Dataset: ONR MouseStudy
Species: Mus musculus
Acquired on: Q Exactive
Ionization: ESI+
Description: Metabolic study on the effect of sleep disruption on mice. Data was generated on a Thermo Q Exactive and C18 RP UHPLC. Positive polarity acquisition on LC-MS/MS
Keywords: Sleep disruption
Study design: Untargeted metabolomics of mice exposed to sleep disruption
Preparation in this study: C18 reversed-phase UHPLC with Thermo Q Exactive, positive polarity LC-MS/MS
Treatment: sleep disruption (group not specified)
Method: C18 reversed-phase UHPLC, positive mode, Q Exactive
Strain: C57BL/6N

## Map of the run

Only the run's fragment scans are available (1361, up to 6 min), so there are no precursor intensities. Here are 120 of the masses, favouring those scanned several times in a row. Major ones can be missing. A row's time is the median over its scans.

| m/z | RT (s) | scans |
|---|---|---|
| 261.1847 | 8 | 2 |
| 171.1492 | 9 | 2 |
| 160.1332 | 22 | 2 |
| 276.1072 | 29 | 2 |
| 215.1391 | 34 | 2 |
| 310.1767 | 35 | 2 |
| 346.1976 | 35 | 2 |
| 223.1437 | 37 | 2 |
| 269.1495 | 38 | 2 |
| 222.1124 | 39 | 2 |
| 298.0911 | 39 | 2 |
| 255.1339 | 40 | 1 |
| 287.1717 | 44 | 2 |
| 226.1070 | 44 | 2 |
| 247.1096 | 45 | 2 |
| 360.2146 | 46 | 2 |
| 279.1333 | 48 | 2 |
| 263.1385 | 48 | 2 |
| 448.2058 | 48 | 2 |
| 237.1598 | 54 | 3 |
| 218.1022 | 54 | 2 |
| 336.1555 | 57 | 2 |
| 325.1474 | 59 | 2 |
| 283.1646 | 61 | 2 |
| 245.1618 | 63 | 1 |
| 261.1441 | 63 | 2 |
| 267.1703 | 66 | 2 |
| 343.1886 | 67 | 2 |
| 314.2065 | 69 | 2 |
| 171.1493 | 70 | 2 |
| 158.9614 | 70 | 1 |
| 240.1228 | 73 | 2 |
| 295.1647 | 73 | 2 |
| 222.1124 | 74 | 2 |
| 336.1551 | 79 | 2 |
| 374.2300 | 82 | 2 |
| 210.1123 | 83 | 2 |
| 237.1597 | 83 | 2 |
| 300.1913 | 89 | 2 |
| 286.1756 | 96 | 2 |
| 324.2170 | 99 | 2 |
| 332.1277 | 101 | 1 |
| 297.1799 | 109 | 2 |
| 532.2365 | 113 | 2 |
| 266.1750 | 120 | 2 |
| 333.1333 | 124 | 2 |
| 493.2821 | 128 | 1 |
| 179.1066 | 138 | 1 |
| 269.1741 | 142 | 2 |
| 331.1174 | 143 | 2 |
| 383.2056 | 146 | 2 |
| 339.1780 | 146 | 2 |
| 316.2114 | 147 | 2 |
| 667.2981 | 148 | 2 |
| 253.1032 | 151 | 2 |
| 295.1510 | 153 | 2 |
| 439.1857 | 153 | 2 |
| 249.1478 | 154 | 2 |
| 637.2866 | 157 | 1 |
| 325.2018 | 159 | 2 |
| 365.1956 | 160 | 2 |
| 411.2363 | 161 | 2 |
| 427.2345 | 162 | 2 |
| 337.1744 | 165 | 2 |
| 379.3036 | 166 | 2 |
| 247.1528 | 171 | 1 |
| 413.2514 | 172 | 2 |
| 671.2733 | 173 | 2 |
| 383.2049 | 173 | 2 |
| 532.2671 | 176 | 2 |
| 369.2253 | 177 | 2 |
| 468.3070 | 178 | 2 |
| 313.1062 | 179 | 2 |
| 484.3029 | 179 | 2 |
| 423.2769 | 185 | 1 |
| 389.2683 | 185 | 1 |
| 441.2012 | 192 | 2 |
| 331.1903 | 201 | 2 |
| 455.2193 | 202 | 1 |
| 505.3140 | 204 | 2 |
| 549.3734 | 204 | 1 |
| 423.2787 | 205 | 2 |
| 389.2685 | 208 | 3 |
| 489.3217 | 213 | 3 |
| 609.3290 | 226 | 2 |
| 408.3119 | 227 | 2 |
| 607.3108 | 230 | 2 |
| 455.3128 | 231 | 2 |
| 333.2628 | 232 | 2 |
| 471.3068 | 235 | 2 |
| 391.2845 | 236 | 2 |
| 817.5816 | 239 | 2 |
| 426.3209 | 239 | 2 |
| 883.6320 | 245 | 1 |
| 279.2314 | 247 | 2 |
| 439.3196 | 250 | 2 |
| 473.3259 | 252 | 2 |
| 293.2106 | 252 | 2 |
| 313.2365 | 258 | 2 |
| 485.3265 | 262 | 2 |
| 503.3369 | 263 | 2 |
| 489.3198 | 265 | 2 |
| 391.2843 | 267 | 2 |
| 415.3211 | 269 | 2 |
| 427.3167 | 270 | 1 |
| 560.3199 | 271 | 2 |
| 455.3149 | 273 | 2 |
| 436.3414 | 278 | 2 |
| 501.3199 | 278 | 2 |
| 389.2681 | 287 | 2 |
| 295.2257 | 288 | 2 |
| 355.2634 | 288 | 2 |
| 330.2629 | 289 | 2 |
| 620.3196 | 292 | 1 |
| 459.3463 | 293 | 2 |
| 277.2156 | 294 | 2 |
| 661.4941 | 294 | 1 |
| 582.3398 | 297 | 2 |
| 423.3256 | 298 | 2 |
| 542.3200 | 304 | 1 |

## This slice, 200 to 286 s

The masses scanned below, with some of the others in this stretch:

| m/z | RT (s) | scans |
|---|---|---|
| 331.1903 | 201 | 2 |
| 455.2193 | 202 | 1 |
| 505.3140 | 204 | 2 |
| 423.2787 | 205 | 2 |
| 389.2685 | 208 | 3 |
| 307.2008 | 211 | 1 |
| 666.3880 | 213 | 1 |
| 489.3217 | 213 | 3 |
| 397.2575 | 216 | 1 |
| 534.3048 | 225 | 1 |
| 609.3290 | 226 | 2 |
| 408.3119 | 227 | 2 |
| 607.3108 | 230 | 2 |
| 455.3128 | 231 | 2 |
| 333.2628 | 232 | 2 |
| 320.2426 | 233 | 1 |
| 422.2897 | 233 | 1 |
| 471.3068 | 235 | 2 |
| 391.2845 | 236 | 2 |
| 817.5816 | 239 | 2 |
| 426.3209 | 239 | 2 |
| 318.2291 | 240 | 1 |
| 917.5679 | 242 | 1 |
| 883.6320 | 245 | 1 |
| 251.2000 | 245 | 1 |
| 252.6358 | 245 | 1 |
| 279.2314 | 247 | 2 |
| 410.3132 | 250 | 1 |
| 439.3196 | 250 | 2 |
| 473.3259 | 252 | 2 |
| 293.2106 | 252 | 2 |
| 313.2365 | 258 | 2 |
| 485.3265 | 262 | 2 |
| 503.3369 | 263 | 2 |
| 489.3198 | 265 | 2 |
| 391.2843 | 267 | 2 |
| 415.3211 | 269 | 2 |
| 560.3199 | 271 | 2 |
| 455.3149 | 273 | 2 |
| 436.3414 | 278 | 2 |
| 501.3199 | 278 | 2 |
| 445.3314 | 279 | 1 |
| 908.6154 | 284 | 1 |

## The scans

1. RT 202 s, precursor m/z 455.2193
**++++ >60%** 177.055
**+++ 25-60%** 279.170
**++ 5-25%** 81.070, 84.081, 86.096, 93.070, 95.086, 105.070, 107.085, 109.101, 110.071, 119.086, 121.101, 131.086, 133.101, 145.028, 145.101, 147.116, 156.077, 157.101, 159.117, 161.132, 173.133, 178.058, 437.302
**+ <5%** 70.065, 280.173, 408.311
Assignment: C25H31N2O6+; most likely C25H30N2O6 as [M+H]+. No structure assigned. Confidence 0.94.
Assigned peaks: 70.065 = C4H8N+; 81.070 = C6H9+; 84.081 = C5H10N+; 86.096 = C5H12N+; 93.070 = C7H9+; 95.086 = C7H11+; 105.070 = C8H9+; 107.085 = C8H11+; 109.101 = C8H13+; 119.086 = C9H11+; 131.086 = C10H11+; 145.028 = C9H5O2+; 145.101 = C11H13+; 147.116 = C11H15+; 157.101 = C12H13+; 159.117 = C12H15+; 161.132 = C12H17+; 173.133 = C13H17+; 177.055 = C10H9O3+; 279.170 = C15H23N2O3+ (C10H8O3 lost)

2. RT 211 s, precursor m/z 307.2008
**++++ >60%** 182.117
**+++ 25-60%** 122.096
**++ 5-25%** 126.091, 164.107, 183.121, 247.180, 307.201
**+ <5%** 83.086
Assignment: Best ion formula, uncertain: C17H27N2O3+. Confidence 0.51.
Assigned peaks: 83.086 = C6H11+; 122.096 = C8H12N+ (C9H15NO3 lost); 126.091 = C7H12NO+ (C10H15NO2 lost); 164.107 = C10H14NO+ (C7H13NO2 lost); 182.117 = C10H16NO2+ (C7H11NO lost); 247.180 = C15H23N2O+ (C2H4O2 lost); 307.201 = C17H27N2O3+ (precursor)

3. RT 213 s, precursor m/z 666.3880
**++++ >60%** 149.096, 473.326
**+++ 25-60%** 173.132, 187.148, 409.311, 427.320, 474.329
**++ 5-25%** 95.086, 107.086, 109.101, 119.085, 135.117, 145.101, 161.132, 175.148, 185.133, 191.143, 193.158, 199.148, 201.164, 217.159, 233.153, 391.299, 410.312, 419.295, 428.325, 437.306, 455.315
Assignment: C35H56NO11+; most likely C35H52O11 as [M+NH4]+. No structure assigned. Confidence 0.94.
Assigned peaks: 95.086 = C7H11+; 107.086 = C8H11+; 109.101 = C8H13+; 119.085 = C9H11+; 135.117 = C10H15+; 145.101 = C11H13+; 149.096 = C10H13O+; 161.132 = C12H17+; 173.132 = C13H17+; 175.148 = C13H19+; 185.133 = C14H17+; 187.148 = C14H19+; 191.143 = C13H19O+; 193.158 = C13H21O+; 199.148 = C15H19+; 201.164 = C15H21+; 217.159 = C15H21O+; 233.153 = C15H21O2+; 391.299 = C28H39O+; 409.311 = C28H41O2+; 427.320 = C28H43O3+; 437.306 = C29H41O3+; 455.315 = C29H43O4+; 473.326 = C29H45O5+ (C6H11NO6 lost)

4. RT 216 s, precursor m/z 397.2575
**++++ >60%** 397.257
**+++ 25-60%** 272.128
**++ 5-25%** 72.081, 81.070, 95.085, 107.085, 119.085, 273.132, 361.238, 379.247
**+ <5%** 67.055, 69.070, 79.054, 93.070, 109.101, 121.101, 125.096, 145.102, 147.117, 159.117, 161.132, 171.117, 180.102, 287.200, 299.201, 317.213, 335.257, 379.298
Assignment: Best ion formula, uncertain: C20H38NaO6+.

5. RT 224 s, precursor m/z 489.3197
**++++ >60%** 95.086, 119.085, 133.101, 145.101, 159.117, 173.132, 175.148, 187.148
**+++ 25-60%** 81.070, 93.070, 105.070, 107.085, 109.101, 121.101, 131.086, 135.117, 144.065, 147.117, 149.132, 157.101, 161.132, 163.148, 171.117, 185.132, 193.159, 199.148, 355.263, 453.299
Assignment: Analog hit: Bridgesigenin A | CC1(CO)CC2C3=CCC4C5(C)CCC(O)C(C)(C)C5CCC4(C)C3(C)C3CC2(CC1O)C(=O)O3 | [M+H]+ | delta +1.9793 | +O -CH2. 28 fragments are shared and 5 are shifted. Likely C29H44O6, observed as [M+H]+. The link is tentative.
Assigned peaks: 105.070 = C8H9+; 107.085 = C8H11+; 109.101 = C8H13+; 119.085 = C9H11+; 131.086 = C10H11+; 135.117 = C10H15+; 145.101 = C11H13+; 147.117 = C11H15+; 149.132 = C11H17+; 157.101 = C12H13+; 159.117 = C12H15+; 161.132 = C12H17+; 163.148 = C12H19+; 171.117 = C13H15+; 173.132 = C13H17+; 175.148 = C13H19+; 185.132 = C14H17+; 187.148 = C14H19+; 193.159 = C13H21O+; 199.148 = C15H19+

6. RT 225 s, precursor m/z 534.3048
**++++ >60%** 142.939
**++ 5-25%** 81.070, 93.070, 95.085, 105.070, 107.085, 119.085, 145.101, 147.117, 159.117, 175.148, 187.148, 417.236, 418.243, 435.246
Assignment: Low-mass fragments fit 159.117 C12H15+, 147.117 C11H15+, 145.101 C11H13+, 119.085 C9H11+, 107.085 C8H11+, 105.070 C8H9+, 95.085 C7H11+, 93.070 C7H9+, 81.070 C6H9+.

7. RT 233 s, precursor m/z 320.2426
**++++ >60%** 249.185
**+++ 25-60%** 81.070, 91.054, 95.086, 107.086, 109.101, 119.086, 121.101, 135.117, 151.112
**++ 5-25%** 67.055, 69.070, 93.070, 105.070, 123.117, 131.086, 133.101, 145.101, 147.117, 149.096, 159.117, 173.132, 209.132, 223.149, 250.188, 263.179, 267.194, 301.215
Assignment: C16H34NO5+; most likely C16H30O5 as [M+NH4]+. No structure assigned. Confidence 0.95.
Assigned peaks: 67.055 = C5H7+; 69.070 = C5H9+; 81.070 = C6H9+; 91.054 = C7H7+; 93.070 = C7H9+; 95.086 = C7H11+; 105.070 = C8H9+; 107.086 = C8H11+; 109.101 = C8H13+; 119.086 = C9H11+; 123.117 = C9H15+; 131.086 = C10H11+; 135.117 = C10H15+; 145.101 = C11H13+; 147.117 = C11H15+; 149.096 = C10H13O+; 151.112 = C10H15O+; 159.117 = C12H15+; 173.132 = C13H17+; 249.185 = C16H25O2+; 267.194 = C16H27O3+ (2 H2O + NH3 lost)

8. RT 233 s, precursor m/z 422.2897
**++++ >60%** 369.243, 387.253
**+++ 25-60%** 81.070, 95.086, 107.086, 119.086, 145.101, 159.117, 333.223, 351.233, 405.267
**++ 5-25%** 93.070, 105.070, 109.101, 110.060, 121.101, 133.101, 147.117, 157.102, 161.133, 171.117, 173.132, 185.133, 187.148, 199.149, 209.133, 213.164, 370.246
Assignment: The ion is C24H40NO5+. Confidence 1.00. Likely class: Steroids and steroid derivatives.
Assigned peaks: 81.070 = C6H9+; 93.070 = C7H9+; 95.086 = C7H11+; 105.070 = C8H9+; 107.086 = C8H11+; 109.101 = C8H13+; 119.086 = C9H11+; 145.101 = C11H13+; 147.117 = C11H15+; 157.102 = C12H13+; 159.117 = C12H15+; 161.133 = C12H17+; 171.117 = C13H15+; 173.132 = C13H17+; 185.133 = C14H17+; 187.148 = C14H19+; 199.149 = C15H19+; 209.133 = C16H17+; 213.164 = C16H21+; 351.233 = C24H31O2+; 369.243 = C24H33O3+ (2 H2O + NH3 lost); 387.253 = C24H35O4+ (H2O + NH3 lost)

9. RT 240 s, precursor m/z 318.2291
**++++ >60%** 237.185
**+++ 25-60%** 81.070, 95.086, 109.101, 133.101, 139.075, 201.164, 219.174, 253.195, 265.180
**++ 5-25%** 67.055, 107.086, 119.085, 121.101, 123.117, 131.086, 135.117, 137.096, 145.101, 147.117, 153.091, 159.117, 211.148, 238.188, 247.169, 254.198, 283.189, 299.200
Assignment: C16H32NO5+; most likely C16H28O5 as [M+NH4]+. No structure assigned. Confidence 0.96.
Assigned peaks: 67.055 = C5H7+; 81.070 = C6H9+; 95.086 = C7H11+; 107.086 = C8H11+; 109.101 = C8H13+; 119.085 = C9H11+; 123.117 = C9H15+ (C7H17NO5 lost); 131.086 = C10H11+; 135.117 = C10H15+; 137.096 = C9H13O+; 139.075 = C8H11O2+; 145.101 = C11H13+; 147.117 = C11H15+; 153.091 = C9H13O2+; 159.117 = C12H15+; 201.164 = C15H21+; 219.174 = C15H23O+; 237.185 = C15H25O2+; 247.169 = C16H23O2+; 265.180 = C16H25O3+ (2 H2O + NH3 lost); 283.189 = C16H27O4+ (H2O + NH3 lost)

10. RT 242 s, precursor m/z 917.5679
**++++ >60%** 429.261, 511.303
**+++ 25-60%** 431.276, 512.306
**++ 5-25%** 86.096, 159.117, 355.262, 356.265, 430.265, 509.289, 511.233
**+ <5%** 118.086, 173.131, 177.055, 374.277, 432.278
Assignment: Low-mass fragments fit 159.117 C12H15+, 86.096 C5H12N+.

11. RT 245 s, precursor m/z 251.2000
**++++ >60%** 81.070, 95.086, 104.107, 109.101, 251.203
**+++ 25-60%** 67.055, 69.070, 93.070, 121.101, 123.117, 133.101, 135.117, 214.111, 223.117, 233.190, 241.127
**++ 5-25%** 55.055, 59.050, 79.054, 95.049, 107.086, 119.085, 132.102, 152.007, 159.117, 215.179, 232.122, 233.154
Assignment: The ion is C16H27O2+. Confidence 1.00.
Assigned peaks: 55.055 = C4H7+ (C12H20O2 lost); 59.050 = C3H7O+ (C13H20O lost); 67.055 = C5H7+ (C11H20O2 lost); 69.070 = C5H9+ (C11H18O2 lost); 79.054 = C6H7+ (C10H20O2 lost); 81.070 = C6H9+ (C10H18O2 lost); 93.070 = C7H9+ (C9H18O2 lost); 95.049 = C6H7O+ (C10H20O lost); 95.086 = C7H11+ (C9H16O2 lost); 107.086 = C8H11+ (C8H16O2 lost); 109.101 = C8H13+ (C8H14O2 lost); 119.085 = C9H11+ (C7H16O2 lost); 123.117 = C9H15+ (C7H12O2 lost); 135.117 = C10H15+ (C6H12O2 lost); 215.179 = C16H23+ (2 H2O lost); 233.190 = C16H25O+ (H2O lost); 251.203 = C16H27O2+ (precursor)

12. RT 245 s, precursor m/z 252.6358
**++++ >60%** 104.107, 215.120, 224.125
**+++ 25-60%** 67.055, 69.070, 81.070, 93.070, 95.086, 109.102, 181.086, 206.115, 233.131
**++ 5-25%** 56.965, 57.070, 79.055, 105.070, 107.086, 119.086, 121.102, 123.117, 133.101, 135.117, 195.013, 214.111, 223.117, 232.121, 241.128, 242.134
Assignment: Unknown.

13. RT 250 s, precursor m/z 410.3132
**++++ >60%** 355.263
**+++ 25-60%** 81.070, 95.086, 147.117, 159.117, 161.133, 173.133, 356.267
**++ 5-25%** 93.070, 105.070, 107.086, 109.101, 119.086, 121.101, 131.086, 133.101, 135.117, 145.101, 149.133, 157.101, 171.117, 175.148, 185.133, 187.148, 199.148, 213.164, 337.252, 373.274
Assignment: Best ion formula, uncertain: C28H41O2+. What was isolated is the M+1 isotope of that ion. Confidence 0.50.

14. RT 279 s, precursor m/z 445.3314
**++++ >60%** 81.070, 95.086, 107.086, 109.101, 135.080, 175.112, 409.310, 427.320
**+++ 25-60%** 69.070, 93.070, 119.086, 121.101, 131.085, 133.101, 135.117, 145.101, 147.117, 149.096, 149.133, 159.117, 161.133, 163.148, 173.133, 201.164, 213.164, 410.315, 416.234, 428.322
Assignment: Precursor loses H2O to 427.320, 2 H2O to 409.310. Low-mass fragments fit 173.133 C13H17+, 163.148 C12H19+, 161.133 C12H17+, 159.117 C12H15+, 149.133 C11H17+, 147.117 C11H15+, 145.101 C11H13+, 135.117 C10H15+, 131.085 C10H11+, 119.086 C9H11+, 109.101 C8H13+, 107.086 C8H11+, 95.086 C7H11+, 93.070 C7H9+, 81.070 C6H9+, 69.070 C5H9+.

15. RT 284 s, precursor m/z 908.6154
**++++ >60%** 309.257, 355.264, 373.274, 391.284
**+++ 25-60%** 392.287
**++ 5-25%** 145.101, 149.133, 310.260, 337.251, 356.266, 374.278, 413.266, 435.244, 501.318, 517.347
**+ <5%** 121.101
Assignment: Low-mass fragments fit 149.133 C11H17+, 145.101 C11H13+.

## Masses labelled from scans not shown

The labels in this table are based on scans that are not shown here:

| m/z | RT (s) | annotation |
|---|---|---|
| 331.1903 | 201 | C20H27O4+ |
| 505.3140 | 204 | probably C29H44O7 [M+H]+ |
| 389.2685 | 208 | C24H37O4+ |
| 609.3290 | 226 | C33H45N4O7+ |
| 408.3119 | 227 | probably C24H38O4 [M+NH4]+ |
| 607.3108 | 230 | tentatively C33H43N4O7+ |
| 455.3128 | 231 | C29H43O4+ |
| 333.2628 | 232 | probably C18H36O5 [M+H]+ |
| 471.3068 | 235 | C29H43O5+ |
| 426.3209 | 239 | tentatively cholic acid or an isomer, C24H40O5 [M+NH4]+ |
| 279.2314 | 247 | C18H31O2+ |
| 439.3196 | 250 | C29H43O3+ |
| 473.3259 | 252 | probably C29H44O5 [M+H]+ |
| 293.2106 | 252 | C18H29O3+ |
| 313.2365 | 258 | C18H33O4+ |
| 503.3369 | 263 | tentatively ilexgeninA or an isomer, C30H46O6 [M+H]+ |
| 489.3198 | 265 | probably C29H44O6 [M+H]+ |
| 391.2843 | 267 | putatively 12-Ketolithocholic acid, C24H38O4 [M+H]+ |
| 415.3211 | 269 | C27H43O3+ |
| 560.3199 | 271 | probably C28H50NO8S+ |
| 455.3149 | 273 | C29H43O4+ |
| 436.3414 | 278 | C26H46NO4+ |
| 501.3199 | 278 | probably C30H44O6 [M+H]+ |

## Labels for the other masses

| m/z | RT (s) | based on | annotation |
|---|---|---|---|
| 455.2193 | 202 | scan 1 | probably C25H30N2O6 [M+H]+ |
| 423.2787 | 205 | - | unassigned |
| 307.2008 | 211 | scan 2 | tentatively C17H27N2O3+ |
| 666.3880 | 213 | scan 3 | probably C35H52O11 [M+NH4]+ |
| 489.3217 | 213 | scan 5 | probably C29H44O6 [M+H]+ |
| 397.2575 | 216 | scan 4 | tentatively C20H38NaO6+ |
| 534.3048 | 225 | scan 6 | unassigned |
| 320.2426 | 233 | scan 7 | probably C16H30O5 [M+NH4]+ |
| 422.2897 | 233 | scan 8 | C24H40NO5+ |
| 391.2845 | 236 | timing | probably [M+H-H2O]+ of the molecule that gives 426.3209 (tentatively cholic acid or an isomer) |
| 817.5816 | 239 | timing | probably [2M+H]+ of the molecule that gives 426.3209 (tentatively cholic acid or an isomer) |
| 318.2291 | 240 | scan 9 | probably C16H28O5 [M+NH4]+ |
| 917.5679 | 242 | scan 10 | unassigned |
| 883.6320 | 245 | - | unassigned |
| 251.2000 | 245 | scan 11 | C16H27O2+ |
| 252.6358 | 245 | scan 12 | unassigned |
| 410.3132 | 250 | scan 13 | perhaps an isotope peak of C28H41O2+ |
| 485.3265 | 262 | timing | probably [M+H-H2O]+ of the molecule that gives 503.3369 (tentatively ilexgeninA or an isomer) |
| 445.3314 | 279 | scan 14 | unassigned |
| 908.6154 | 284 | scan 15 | unassigned |

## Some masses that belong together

- At 239 s, 3 masses probably come from one molecule, tentatively cholic acid or an isomer (C24H40O5): 426.3209 [M+NH4]+, 391.2845 [M+H-H2O]+ and 817.5816 [2M+H]+.
- At 263 s, 2 masses probably come from one molecule, tentatively ilexgeninA or an isomer (C30H46O6): 503.3369 [M+H]+ and 485.3265 [M+H-H2O]+.